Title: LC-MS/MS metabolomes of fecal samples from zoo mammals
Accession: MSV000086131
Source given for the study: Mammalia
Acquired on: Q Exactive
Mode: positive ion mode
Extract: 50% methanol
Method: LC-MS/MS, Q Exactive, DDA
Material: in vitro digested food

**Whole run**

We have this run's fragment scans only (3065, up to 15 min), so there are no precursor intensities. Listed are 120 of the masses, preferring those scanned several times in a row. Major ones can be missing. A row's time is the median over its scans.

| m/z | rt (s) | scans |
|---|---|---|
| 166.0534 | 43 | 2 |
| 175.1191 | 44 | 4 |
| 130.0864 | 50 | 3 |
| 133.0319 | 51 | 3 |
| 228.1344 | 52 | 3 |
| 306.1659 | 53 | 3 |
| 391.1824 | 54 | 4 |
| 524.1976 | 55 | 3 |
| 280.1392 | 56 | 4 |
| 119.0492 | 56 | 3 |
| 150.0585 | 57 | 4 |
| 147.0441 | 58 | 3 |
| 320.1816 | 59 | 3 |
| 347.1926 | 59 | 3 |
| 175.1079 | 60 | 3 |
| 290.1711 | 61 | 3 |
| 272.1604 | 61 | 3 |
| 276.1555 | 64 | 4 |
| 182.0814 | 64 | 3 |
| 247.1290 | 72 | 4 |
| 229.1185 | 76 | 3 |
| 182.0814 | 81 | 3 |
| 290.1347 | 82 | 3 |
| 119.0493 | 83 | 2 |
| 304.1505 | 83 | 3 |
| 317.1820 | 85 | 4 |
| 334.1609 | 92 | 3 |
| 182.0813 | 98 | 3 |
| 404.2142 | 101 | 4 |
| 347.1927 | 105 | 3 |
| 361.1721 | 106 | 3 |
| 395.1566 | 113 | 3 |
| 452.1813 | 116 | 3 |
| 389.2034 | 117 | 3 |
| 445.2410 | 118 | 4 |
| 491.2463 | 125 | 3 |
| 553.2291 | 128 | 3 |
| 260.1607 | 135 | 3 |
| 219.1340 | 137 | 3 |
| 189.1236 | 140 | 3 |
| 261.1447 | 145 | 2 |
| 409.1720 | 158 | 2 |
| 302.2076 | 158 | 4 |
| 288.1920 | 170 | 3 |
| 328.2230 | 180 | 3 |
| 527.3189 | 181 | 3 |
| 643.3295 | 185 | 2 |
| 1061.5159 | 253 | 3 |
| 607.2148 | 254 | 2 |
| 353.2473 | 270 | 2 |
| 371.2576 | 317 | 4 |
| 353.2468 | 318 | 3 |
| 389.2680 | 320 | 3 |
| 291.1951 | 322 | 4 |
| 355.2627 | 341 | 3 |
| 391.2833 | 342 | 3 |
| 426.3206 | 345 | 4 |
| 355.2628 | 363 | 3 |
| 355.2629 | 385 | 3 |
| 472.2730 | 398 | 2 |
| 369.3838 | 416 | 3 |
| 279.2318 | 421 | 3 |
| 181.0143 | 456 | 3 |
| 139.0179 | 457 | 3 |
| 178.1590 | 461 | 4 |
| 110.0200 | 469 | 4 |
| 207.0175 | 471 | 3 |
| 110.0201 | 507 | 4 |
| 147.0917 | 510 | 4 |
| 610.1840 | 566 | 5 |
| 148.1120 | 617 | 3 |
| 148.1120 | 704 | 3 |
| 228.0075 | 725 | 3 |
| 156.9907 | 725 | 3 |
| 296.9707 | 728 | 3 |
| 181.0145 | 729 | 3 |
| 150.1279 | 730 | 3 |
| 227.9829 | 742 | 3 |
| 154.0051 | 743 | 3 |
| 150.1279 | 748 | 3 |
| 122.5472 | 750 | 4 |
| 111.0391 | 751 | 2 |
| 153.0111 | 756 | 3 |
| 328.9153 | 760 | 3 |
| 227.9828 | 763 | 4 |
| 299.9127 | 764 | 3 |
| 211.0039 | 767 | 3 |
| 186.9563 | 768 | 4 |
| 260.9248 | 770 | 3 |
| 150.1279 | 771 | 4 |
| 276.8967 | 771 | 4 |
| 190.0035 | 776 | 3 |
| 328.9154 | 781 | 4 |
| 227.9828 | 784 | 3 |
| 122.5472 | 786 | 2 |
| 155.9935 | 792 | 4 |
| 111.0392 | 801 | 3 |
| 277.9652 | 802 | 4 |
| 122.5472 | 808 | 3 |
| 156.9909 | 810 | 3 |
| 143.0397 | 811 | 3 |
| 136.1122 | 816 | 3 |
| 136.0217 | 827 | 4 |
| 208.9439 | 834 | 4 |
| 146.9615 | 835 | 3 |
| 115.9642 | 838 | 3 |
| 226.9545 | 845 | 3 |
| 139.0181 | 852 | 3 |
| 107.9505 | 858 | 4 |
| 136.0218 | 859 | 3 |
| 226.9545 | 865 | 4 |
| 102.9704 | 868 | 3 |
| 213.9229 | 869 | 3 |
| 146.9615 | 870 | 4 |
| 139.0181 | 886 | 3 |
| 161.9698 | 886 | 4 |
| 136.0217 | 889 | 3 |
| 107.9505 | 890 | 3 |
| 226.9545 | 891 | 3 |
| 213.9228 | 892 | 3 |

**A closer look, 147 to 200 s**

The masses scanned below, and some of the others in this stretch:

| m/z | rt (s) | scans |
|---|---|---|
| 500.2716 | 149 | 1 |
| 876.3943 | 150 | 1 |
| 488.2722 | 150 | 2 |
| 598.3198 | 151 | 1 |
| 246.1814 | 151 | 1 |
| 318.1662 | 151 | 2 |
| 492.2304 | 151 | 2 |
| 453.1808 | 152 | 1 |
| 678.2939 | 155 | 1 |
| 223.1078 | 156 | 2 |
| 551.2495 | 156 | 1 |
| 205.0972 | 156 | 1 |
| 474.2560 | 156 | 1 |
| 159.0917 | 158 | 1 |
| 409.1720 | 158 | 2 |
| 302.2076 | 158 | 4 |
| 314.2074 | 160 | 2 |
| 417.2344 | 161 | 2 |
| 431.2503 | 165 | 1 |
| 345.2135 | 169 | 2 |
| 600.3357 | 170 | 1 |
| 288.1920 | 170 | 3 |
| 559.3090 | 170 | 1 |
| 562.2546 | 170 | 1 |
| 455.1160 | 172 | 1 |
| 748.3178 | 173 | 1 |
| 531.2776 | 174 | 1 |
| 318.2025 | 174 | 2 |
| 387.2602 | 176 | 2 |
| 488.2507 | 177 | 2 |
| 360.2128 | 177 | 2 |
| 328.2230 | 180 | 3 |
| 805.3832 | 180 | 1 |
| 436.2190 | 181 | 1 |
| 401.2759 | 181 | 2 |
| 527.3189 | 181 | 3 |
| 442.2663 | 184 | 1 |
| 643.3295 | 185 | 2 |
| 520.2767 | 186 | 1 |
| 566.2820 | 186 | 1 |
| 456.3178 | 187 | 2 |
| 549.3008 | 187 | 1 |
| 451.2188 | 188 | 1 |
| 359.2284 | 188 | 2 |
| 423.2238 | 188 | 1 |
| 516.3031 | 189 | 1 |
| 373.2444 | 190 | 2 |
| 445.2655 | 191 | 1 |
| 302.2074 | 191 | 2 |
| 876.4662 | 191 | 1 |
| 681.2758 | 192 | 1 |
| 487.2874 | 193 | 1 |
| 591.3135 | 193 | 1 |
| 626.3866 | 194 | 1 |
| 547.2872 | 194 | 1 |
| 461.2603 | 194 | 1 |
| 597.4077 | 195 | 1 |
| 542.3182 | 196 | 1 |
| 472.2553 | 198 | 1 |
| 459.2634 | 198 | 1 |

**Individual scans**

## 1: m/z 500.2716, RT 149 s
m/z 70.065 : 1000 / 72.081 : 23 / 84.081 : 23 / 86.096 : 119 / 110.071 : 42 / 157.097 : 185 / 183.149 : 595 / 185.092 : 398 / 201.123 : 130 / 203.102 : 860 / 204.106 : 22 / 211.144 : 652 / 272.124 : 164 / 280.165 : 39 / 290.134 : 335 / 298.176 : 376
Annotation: Likely formula C22H37N5O8 ([M+H]+, ion C22H38N5O8+). Class: Polypeptides.
Peaks:
- 70.065 C4H8N+
- 86.096 C5H12N+
- 110.071 C5H8N3+
- 157.097 C7H13N2O2+
- 183.149 C10H19N2O+
- 185.092 C8H13N2O3+
- 201.123 C9H17N2O3+
- 203.102 C8H15N2O4+
- 211.144 C11H19N2O2+
- 272.124 C11H18N3O5+
- 290.134 C11H20N3O6+
- 298.176 C14H24N3O4+

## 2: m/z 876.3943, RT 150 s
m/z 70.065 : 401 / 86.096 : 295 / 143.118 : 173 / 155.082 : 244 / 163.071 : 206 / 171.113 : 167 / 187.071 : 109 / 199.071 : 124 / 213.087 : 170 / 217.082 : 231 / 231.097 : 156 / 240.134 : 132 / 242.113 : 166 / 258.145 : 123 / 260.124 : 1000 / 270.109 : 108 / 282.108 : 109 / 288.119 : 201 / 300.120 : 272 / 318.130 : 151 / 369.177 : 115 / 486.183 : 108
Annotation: Fragments with one fitting formula: 171.113 C8H15N2O2+, 155.082 C7H11N2O2+, 143.118 C7H15N2O+, 86.096 C5H12N+, 70.065 C4H8N+. Often a marker: 86.096 (leucine or isoleucine immonium), 70.065 (proline immonium); isomers are possible.

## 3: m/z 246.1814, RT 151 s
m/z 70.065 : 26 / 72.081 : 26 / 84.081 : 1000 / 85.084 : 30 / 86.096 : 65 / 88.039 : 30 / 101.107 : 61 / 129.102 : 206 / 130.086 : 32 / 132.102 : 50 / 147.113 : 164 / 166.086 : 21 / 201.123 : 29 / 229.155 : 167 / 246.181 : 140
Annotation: Composition C11H24N3O3+; not identified further. Class: Carboxylic acids and derivatives.
Peaks:
- 84.081 C5H10N+
- 86.096 C5H12N+
- 101.107 C5H13N2+
- 129.102 C6H13N2O+
- 132.102 C6H14NO2+
- 147.113 C6H15N2O2+ (C5H9NO lost)
- 229.155 C11H21N2O3+ (NH3 lost)
- 246.181 C11H24N3O3+ precursor

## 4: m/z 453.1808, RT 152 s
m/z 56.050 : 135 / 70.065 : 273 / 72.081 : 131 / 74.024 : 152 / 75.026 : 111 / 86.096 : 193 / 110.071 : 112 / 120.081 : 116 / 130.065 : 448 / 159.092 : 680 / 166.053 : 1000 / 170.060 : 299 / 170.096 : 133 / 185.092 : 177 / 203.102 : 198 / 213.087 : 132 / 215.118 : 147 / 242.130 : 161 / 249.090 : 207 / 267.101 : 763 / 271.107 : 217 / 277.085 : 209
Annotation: Likely formula C20H28N4O6S ([M+H]+, ion C20H29N4O6S+).
Possible structures for C20H28N4O6S [M+H]+ (probability):
- CC(O)C(NC(=O)C(N)Cc1c[nH]c2ccccc12)C(=O)NC(CCS(C)=O)C(=O)O (in silico) (0.22)
- not listed (0.78)
Peaks:
- 56.050 C3H6N+
- 70.065 C4H8N+
- 72.081 C4H10N+
- 74.024 C2H4NO2+
- 75.026 C3H7S+
- 86.096 C5H12N+
- 110.071 C5H8N3+
- 120.081 C8H10N+
- 130.065 C9H8N+
- 159.092 C10H11N2+
- 166.053 C5H12NO3S+
- 170.096 C12H12N+
- 185.092 C8H13N2O3+
- 203.102 C8H15N2O4+
- 213.087 C9H13N2O4+
- 215.118 C13H15N2O+
- 242.130 C16H18O2+•

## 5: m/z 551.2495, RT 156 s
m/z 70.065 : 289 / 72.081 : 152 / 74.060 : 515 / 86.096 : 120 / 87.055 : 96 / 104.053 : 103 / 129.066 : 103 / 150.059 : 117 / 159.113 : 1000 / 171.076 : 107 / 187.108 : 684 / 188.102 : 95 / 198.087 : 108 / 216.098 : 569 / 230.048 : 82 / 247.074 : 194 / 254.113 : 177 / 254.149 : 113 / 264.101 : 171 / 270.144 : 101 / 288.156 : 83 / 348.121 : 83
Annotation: Fragments with one fitting formula: 171.076 C7H11N2O3+, 159.113 C7H15N2O2+, 129.066 C5H9N2O2+, 87.055 C3H7N2O+, 86.096 C5H12N+, 74.060 C3H8NO+, 72.081 C4H10N+, 70.065 C4H8N+. Often a marker: 70.065 (proline immonium); isomers are possible. Tentative formulas, best first: C29H35N4O7+, score 0.09.

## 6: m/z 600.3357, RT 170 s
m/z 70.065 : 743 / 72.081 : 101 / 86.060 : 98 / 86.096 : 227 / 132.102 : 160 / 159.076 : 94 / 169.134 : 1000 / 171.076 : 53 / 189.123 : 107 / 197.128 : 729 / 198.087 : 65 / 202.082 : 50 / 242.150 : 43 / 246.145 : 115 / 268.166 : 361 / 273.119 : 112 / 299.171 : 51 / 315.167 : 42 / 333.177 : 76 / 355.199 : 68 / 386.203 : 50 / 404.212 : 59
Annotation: Best ion formula, uncertain: C26H46N7O9+.
Peaks:
- 70.065 C4H8N+
- 72.081 C4H10N+
- 86.060 C4H8NO+
- 86.096 C5H12N+
- 132.102 C6H14NO2+
- 159.076 C6H11N2O3+
- 169.134 C9H17N2O+
- 171.076 C7H11N2O3+
- 189.123 C8H17N2O3+
- 197.128 C10H17N2O2+
- 198.087 C8H12N3O3+
- 202.082 C7H12N3O4+
- 242.150 C11H20N3O3+
- 246.145 C10H20N3O4+
- 268.166 C13H22N3O3+
- 315.167 C13H23N4O5+
- 333.177 C13H25N4O6+
- 355.199 C16H27N4O5+
- 386.203 C16H28N5O6+
- 404.212 C16H30N5O7+

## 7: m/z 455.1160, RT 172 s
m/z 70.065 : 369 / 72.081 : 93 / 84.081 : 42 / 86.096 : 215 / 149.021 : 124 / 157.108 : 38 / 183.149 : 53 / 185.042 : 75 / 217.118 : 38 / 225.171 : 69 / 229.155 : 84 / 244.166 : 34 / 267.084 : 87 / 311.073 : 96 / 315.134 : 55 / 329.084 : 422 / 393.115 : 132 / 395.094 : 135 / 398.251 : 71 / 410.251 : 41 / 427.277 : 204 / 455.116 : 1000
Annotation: Mass differences fit C2H4O2 to 395.094. Fragments with one fitting formula: 157.108 C6H13N4O+, 86.096 C5H12N+, 84.081 C5H10N+, 72.081 C4H10N+, 70.065 C4H8N+. Often a marker: 86.096 (leucine or isoleucine immonium), 70.065 (proline immonium); isomers are possible.

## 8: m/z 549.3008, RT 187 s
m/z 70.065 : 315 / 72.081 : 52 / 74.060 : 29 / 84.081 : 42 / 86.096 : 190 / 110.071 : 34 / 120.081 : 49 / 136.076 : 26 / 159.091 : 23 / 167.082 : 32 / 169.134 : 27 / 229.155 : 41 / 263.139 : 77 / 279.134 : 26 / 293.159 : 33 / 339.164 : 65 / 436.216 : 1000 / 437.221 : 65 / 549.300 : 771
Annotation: Best ion formula, uncertain: C24H42N6NaO7+. Another ion of the same compound would help confirm this.
Peaks:
- 70.065 C4H8N+
- 72.081 C4H10N+
- 84.081 C5H10N+
- 86.096 C5H12N+
- 120.081 C8H10N+
- 229.155 C11H21N2O3+
- 263.139 C14H19N2O3+
- 339.164 C13H24N4NaO5+
- 436.216 C18H31N5NaO6+
- 549.300 C24H42N6NaO7+ precursor

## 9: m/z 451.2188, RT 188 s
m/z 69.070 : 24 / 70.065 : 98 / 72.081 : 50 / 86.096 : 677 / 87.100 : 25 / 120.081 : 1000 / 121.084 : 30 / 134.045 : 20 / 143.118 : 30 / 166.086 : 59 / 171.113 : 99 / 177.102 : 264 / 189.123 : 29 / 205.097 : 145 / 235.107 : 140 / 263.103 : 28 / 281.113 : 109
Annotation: Likely formula C21H30N4O7 ([M+H]+, ion C21H31N4O7+). Class: Polypeptides.
Peaks:
- 70.065 C4H8N+
- 72.081 C4H10N+
- 86.096 C5H12N+
- 120.081 C8H10N+
- 166.086 C9H12NO2+
- 171.113 C8H15N2O2+
- 177.102 C10H13N2O+
- 205.097 C11H13N2O2+
- 235.107 C12H15N2O3+
- 281.113 C13H17N2O5+

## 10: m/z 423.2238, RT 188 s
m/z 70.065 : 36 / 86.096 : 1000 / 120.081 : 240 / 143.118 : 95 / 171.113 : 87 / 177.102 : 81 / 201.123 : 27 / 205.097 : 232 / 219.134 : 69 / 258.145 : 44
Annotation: Likely formula C20H30N4O6 ([M+H]+, ion C20H31N4O6+).
Peaks:
- 86.096 C5H12N+
- 120.081 C8H10N+
- 143.118 C7H15N2O+
- 171.113 C8H15N2O2+
- 177.102 C10H13N2O+
- 205.097 C11H13N2O2+
- 219.134 C9H19N2O4+
- 258.145 C11H20N3O4+

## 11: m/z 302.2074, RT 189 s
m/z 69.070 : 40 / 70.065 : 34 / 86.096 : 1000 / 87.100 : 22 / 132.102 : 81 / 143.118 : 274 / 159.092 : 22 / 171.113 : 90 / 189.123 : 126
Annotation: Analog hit: Leucylvaline | CC(C)CC(N)C(=O)NC(C(=O)O)C(C)C | [M+H]+ | delta +71.0371 | +C3H5NO. That gives C14H27N3O4 ([M+H]+). The formula is firmer than the structure.
Peaks:
- 69.070 C5H9+
- 70.065 C4H8N+
- 86.096 C5H12N+
- 132.102 C6H14NO2+
- 143.118 C7H15N2O+
- 189.123 C8H17N2O3+

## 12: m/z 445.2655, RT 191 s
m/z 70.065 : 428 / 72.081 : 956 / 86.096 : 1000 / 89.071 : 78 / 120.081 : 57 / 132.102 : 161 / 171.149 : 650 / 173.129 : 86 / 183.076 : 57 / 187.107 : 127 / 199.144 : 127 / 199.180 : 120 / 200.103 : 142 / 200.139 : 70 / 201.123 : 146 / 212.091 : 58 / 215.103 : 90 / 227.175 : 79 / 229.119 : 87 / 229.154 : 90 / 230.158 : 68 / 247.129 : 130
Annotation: Likely formula C20H36N4O7 ([M+H]+, ion C20H37N4O7+).
Possible structures for C20H36N4O7 [M+H]+ (probability):
- CCC(C)C(NC(=O)C(CC(=O)O)NC(=O)C(NC(=O)C(N)C(C)C)C(C)C)C(=O)O (in silico) (0.09)
- CCC(C)C(NC(=O)C(NC(=O)C(N)C(C)C)C(C)C)C(=O)NC(CC(=O)O)C(=O)O (0.06)
- CC(C)CC(NC(=O)C(CC(=O)O)NC(=O)C(NC(=O)C(N)C(C)C)C(C)C)C(=O)O (in silico) (0.05)
- not listed (0.80)
Peaks:
- 70.065 C4H8N+
- 72.081 C4H10N+
- 86.096 C5H12N+
- 89.071 C3H9N2O+
- 120.081 C8H10N+
- 132.102 C6H14NO2+
- 171.149 C9H19N2O+
- 173.129 C8H17N2O2+
- 183.076 C8H11N2O3+
- 187.107 C8H15N2O3+
- 199.144 C10H19N2O2+
- 199.180 C11H23N2O+
- 200.103 C8H14N3O3+
- 200.139 C9H18N3O2+
- 201.123 C9H17N2O3+
- 212.091 C10H14NO4+
- 215.103 C9H15N2O4+
- 227.175 C12H23N2O2+
- 229.119 C10H17N2O4+
- 229.154 C11H21N2O3+
- 247.129 C10H19N2O5+

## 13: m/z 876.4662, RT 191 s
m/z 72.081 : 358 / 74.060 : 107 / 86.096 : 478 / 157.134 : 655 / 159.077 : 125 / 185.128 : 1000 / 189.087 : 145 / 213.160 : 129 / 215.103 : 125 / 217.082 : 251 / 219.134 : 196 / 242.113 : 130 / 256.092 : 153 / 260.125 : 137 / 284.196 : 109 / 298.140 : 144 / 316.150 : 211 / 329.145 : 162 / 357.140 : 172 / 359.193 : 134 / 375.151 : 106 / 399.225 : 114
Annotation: Fragments with one fitting formula: 159.077 C6H11N2O3+, 157.134 C8H17N2O+, 86.096 C5H12N+, 74.060 C3H8NO+, 72.081 C4H10N+. Often a marker: 86.096 (leucine or isoleucine immonium); isomers are possible.

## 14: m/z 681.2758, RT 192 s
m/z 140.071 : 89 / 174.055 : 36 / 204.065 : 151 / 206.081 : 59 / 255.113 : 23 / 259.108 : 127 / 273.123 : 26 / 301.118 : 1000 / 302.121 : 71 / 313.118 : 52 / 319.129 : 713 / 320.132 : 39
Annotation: Fragments with one fitting formula: 140.071 C7H10NO2+. Tentative formulas, best first: C34H41N4O11+, score 0.09.

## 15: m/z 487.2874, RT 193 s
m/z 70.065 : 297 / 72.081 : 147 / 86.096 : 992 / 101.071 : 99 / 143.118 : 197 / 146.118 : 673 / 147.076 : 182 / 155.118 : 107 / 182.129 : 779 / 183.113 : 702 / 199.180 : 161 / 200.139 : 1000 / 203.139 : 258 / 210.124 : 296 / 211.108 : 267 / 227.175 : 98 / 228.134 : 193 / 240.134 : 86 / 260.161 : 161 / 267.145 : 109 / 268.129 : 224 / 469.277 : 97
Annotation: Likely formula C21H38N6O7 ([M+H]+, ion C21H39N6O7+). Class: Polypeptides.
Peaks:
- 70.065 C4H8N+
- 72.081 C4H10N+
- 86.096 C5H12N+
- 101.071 C4H9N2O+
- 143.118 C7H15N2O+
- 146.118 C7H16NO2+
- 147.076 C5H11N2O3+
- 155.118 C8H15N2O+
- 182.129 C9H16N3O+
- 183.113 C9H15N2O2+
- 199.180 C11H23N2O+
- 200.139 C9H18N3O2+
- 203.139 C9H19N2O3+
- 210.124 C10H16N3O2+
- 211.108 C10H15N2O3+
- 227.175 C12H23N2O2+
- 228.134 C10H18N3O3+
- 240.134 C11H18N3O3+
- 260.161 C11H22N3O4+
- 267.145 C12H19N4O3+
- 268.129 C12H18N3O4+
- 469.277 C21H37N6O6+ (H2O lost)

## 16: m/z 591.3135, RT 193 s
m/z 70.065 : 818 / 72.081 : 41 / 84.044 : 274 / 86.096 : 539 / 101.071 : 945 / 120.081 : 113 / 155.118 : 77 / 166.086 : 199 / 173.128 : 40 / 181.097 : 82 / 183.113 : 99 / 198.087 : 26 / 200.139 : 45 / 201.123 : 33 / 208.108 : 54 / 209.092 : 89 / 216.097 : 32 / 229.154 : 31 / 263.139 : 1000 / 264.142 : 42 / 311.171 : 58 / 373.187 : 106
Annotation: Likely formula C28H42N6O8 ([M+H]+, ion C28H43N6O8+).
Possible structures for C28H42N6O8 [M+H]+ (probability):
- CC(C)CC(N)C(=O)NC(CO)C(=O)NC(CCC(N)=O)C(=O)N1CCCC1C(=O)NC(Cc1ccccc1)C(=O)O (in silico) (0.17)
- not listed (0.83)
Peaks:
- 70.065 C4H8N+
- 72.081 C4H10N+
- 84.044 C4H6NO+
- 86.096 C5H12N+
- 101.071 C4H9N2O+
- 120.081 C8H10N+
- 155.118 C8H15N2O+
- 166.086 C9H12NO2+
- 181.097 C9H13N2O2+
- 183.113 C9H15N2O2+
- 200.139 C9H18N3O2+
- 208.108 C10H14N3O2+
- 209.092 C10H13N2O3+
- 263.139 C14H19N2O3+

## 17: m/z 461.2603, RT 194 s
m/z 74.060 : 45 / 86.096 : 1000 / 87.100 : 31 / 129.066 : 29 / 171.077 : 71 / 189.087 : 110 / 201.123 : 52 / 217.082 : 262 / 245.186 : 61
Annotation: Composition C20H37N4O8+; not identified further. Class: Polypeptides.
Peaks:
- 74.060 C3H8NO+
- 86.096 C5H12N+
- 171.077 C7H11N2O3+
- 189.087 C7H13N2O4+
- 201.123 C9H17N2O3+
- 217.082 C8H13N2O5+
- 245.186 C12H25N2O3+

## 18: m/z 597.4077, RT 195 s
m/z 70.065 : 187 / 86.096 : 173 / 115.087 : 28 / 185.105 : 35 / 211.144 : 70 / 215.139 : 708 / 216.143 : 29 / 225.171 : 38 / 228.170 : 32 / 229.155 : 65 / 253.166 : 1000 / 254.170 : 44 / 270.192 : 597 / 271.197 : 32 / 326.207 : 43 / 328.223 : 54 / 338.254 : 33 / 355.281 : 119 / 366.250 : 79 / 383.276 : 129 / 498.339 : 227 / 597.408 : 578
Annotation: Best ion formula, uncertain: C28H53N8O6+.
Possible structures for C28H52N8O6 [M+H]+ (probability):
- CCC(C)C(NC(=O)C(CC(C)C)NC(=O)C(N)CCCNC(=N)N)C(=O)N1CCCC1C(=O)NC(C(=O)O)C(C)C (in silico) (0.05)
- CC(C)CC(N)C(=O)NC(CCCNC(=N)N)C(=O)NC(CC(C)C)C(=O)N1CCCC1C(=O)NC(C(=O)O)C(C)C (in silico) (0.04)
- CCC(C)C(NC(=O)C1CCCN1C(=O)C(N)C(C)C)C(=O)NC(CC(C)C)C(=O)NC(CCCN=C(N)N)C(=O)O (0.04)
- not listed (0.87)
Peaks:
- 70.065 C4H8N+
- 86.096 C5H12N+
- 211.144 C11H19N2O2+
- 215.139 C10H19N2O3+
- 229.155 C11H21N2O3+
- 253.166 C12H21N4O2+
- 270.192 C12H24N5O2+
- 326.207 C16H28N3O4+
- 328.223 C16H30N3O4+
- 355.281 C17H35N6O2+
- 366.250 C18H32N5O3+
- 383.276 C18H35N6O3+
- 498.339 C23H44N7O5+ (C5H9NO lost)
- 597.408 C28H53N8O6+ precursor

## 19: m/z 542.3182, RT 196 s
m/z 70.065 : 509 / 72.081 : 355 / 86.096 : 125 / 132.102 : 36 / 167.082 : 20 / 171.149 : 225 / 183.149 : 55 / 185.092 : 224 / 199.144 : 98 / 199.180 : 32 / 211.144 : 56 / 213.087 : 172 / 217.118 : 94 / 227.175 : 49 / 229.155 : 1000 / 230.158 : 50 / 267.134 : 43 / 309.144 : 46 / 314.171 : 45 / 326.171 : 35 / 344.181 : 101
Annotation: Likely formula C25H43N5O8 ([M+H]+, ion C25H44N5O8+).
Peaks:
- 70.065 C4H8N+
- 72.081 C4H10N+
- 86.096 C5H12N+
- 171.149 C9H19N2O+
- 183.149 C10H19N2O+
- 185.092 C8H13N2O3+
- 199.144 C10H19N2O2+
- 211.144 C11H19N2O2+
- 213.087 C9H13N2O4+
- 217.118 C9H17N2O4+
- 227.175 C12H23N2O2+
- 229.155 C11H21N2O3+
- 267.134 C13H19N2O4+
- 309.144 C15H21N2O5+
- 314.171 C14H24N3O5+
- 344.181 C15H26N3O6+

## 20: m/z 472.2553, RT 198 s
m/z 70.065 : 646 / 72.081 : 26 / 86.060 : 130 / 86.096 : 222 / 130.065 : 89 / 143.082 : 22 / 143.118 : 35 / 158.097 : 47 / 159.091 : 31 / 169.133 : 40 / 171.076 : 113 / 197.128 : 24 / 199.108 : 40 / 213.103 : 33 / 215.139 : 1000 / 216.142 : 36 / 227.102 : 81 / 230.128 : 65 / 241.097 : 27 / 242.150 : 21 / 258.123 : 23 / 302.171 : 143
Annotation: Likely formula C24H33N5O5 ([M+H]+, ion C24H34N5O5+).
Possible structures for C24H33N5O5 [M+H]+ (probability):
- CC(NC(=O)C(N)Cc1c[nH]c2ccccc12)C(=O)N1CCCC1C(=O)NC(C(=O)O)C(C)C (in silico) (0.15)
- CC(N)C(=O)NC(Cc1c[nH]c2ccccc12)C(=O)N1CCCC1C(=O)NC(C(=O)O)C(C)C (in silico) (0.03)
- not listed (0.82)
Peaks:
- 70.065 C4H8N+
- 86.060 C4H8NO+
- 86.096 C5H12N+
- 130.065 C9H8N+
- 158.097 C11H12N+
- 169.133 C9H17N2O+
- 171.076 C7H11N2O3+
- 215.139 C10H19N2O3+
- 227.102 C10H15N2O4+
- 230.128 C13H16N3O+
- 302.171 C13H24N3O5+

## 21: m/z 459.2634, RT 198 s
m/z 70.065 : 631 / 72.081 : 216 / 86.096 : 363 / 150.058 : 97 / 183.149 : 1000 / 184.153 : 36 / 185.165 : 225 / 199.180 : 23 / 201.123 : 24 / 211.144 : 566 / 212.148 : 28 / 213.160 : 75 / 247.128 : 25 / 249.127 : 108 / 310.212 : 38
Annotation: Likely formula C21H38N4O5S ([M+H]+, ion C21H39N4O5S+).
Possible structures for C21H38N4O5S [M+H]+ (probability):
- CCC(C)C(NC(=O)C1CCCN1)C(=O)NC(C(=O)NC(CCSC)C(=O)O)C(C)C (in silico) (0.07)
- CSCCC(NC(=O)C(NC(=O)C(CC(C)C)NC(=O)C1CCCN1)C(C)C)C(=O)O (in silico) (0.05)
- not listed (0.88)
Peaks:
- 70.065 C4H8N+
- 72.081 C4H10N+
- 86.096 C5H12N+
- 150.058 C5H12NO2S+
- 183.149 C10H19N2O+
- 185.165 C10H21N2O+
- 211.144 C11H19N2O2+
- 213.160 C11H21N2O2+

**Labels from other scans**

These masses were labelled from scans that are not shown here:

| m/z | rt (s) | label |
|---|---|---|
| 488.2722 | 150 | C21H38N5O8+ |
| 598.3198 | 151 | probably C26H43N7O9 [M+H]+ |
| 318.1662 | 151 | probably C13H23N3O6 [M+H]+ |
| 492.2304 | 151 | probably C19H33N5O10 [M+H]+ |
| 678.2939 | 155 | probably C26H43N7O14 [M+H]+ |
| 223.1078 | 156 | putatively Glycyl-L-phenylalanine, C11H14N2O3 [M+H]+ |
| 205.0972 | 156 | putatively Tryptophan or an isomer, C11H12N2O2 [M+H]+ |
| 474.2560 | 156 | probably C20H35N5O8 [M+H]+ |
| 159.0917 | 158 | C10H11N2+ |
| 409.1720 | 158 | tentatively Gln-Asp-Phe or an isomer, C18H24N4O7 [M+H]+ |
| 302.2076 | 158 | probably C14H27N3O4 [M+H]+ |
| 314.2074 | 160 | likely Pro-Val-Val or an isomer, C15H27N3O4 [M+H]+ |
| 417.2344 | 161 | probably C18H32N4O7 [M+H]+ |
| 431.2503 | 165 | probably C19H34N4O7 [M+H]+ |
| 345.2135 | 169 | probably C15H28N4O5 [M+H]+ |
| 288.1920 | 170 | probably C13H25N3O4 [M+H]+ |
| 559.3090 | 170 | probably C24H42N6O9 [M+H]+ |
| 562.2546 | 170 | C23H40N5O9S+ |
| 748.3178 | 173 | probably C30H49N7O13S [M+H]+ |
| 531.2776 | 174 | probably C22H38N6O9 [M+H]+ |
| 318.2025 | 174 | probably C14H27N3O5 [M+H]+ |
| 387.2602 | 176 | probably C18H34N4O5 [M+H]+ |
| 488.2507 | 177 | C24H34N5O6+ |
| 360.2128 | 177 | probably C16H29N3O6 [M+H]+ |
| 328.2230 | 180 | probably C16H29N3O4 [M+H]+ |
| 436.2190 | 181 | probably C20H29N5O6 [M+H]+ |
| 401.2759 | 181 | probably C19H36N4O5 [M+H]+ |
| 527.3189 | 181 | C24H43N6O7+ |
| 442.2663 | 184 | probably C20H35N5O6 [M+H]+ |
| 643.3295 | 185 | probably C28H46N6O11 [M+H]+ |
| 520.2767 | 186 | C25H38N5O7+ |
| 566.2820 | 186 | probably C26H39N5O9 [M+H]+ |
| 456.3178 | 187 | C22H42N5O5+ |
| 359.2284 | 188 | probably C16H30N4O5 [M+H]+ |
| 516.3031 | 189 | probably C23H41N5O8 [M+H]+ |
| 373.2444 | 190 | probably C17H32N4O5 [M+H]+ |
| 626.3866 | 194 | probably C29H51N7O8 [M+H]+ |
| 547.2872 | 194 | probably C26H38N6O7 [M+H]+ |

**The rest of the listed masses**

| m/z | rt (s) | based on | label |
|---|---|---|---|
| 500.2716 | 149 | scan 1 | probably C22H37N5O8 [M+H]+ |
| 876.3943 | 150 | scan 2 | unlabelled |
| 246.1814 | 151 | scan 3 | C11H24N3O3+ |
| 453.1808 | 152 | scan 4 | probably C20H28N4O6S [M+H]+ |
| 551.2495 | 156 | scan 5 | unlabelled |
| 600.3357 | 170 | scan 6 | tentatively C26H46N7O9+ |
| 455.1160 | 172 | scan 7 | unlabelled |
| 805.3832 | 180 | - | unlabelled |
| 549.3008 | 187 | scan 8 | tentatively C24H42N6NaO7+ |
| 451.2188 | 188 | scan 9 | probably C21H30N4O7 [M+H]+ |
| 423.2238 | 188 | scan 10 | probably C20H30N4O6 [M+H]+ |
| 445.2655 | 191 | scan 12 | probably C20H36N4O7 [M+H]+ |
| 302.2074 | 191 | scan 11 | probably C14H27N3O4 [M+H]+ |
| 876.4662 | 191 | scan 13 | unlabelled |
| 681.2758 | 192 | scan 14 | unlabelled |
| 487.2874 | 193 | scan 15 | probably C21H38N6O7 [M+H]+ |
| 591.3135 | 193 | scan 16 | probably C28H42N6O8 [M+H]+ |
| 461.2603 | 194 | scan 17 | C20H37N4O8+ |
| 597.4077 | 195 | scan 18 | tentatively C28H53N8O6+ |
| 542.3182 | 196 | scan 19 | probably C25H43N5O8 [M+H]+ |
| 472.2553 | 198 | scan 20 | probably C24H33N5O5 [M+H]+ |
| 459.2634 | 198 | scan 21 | probably C21H38N4O5S [M+H]+ |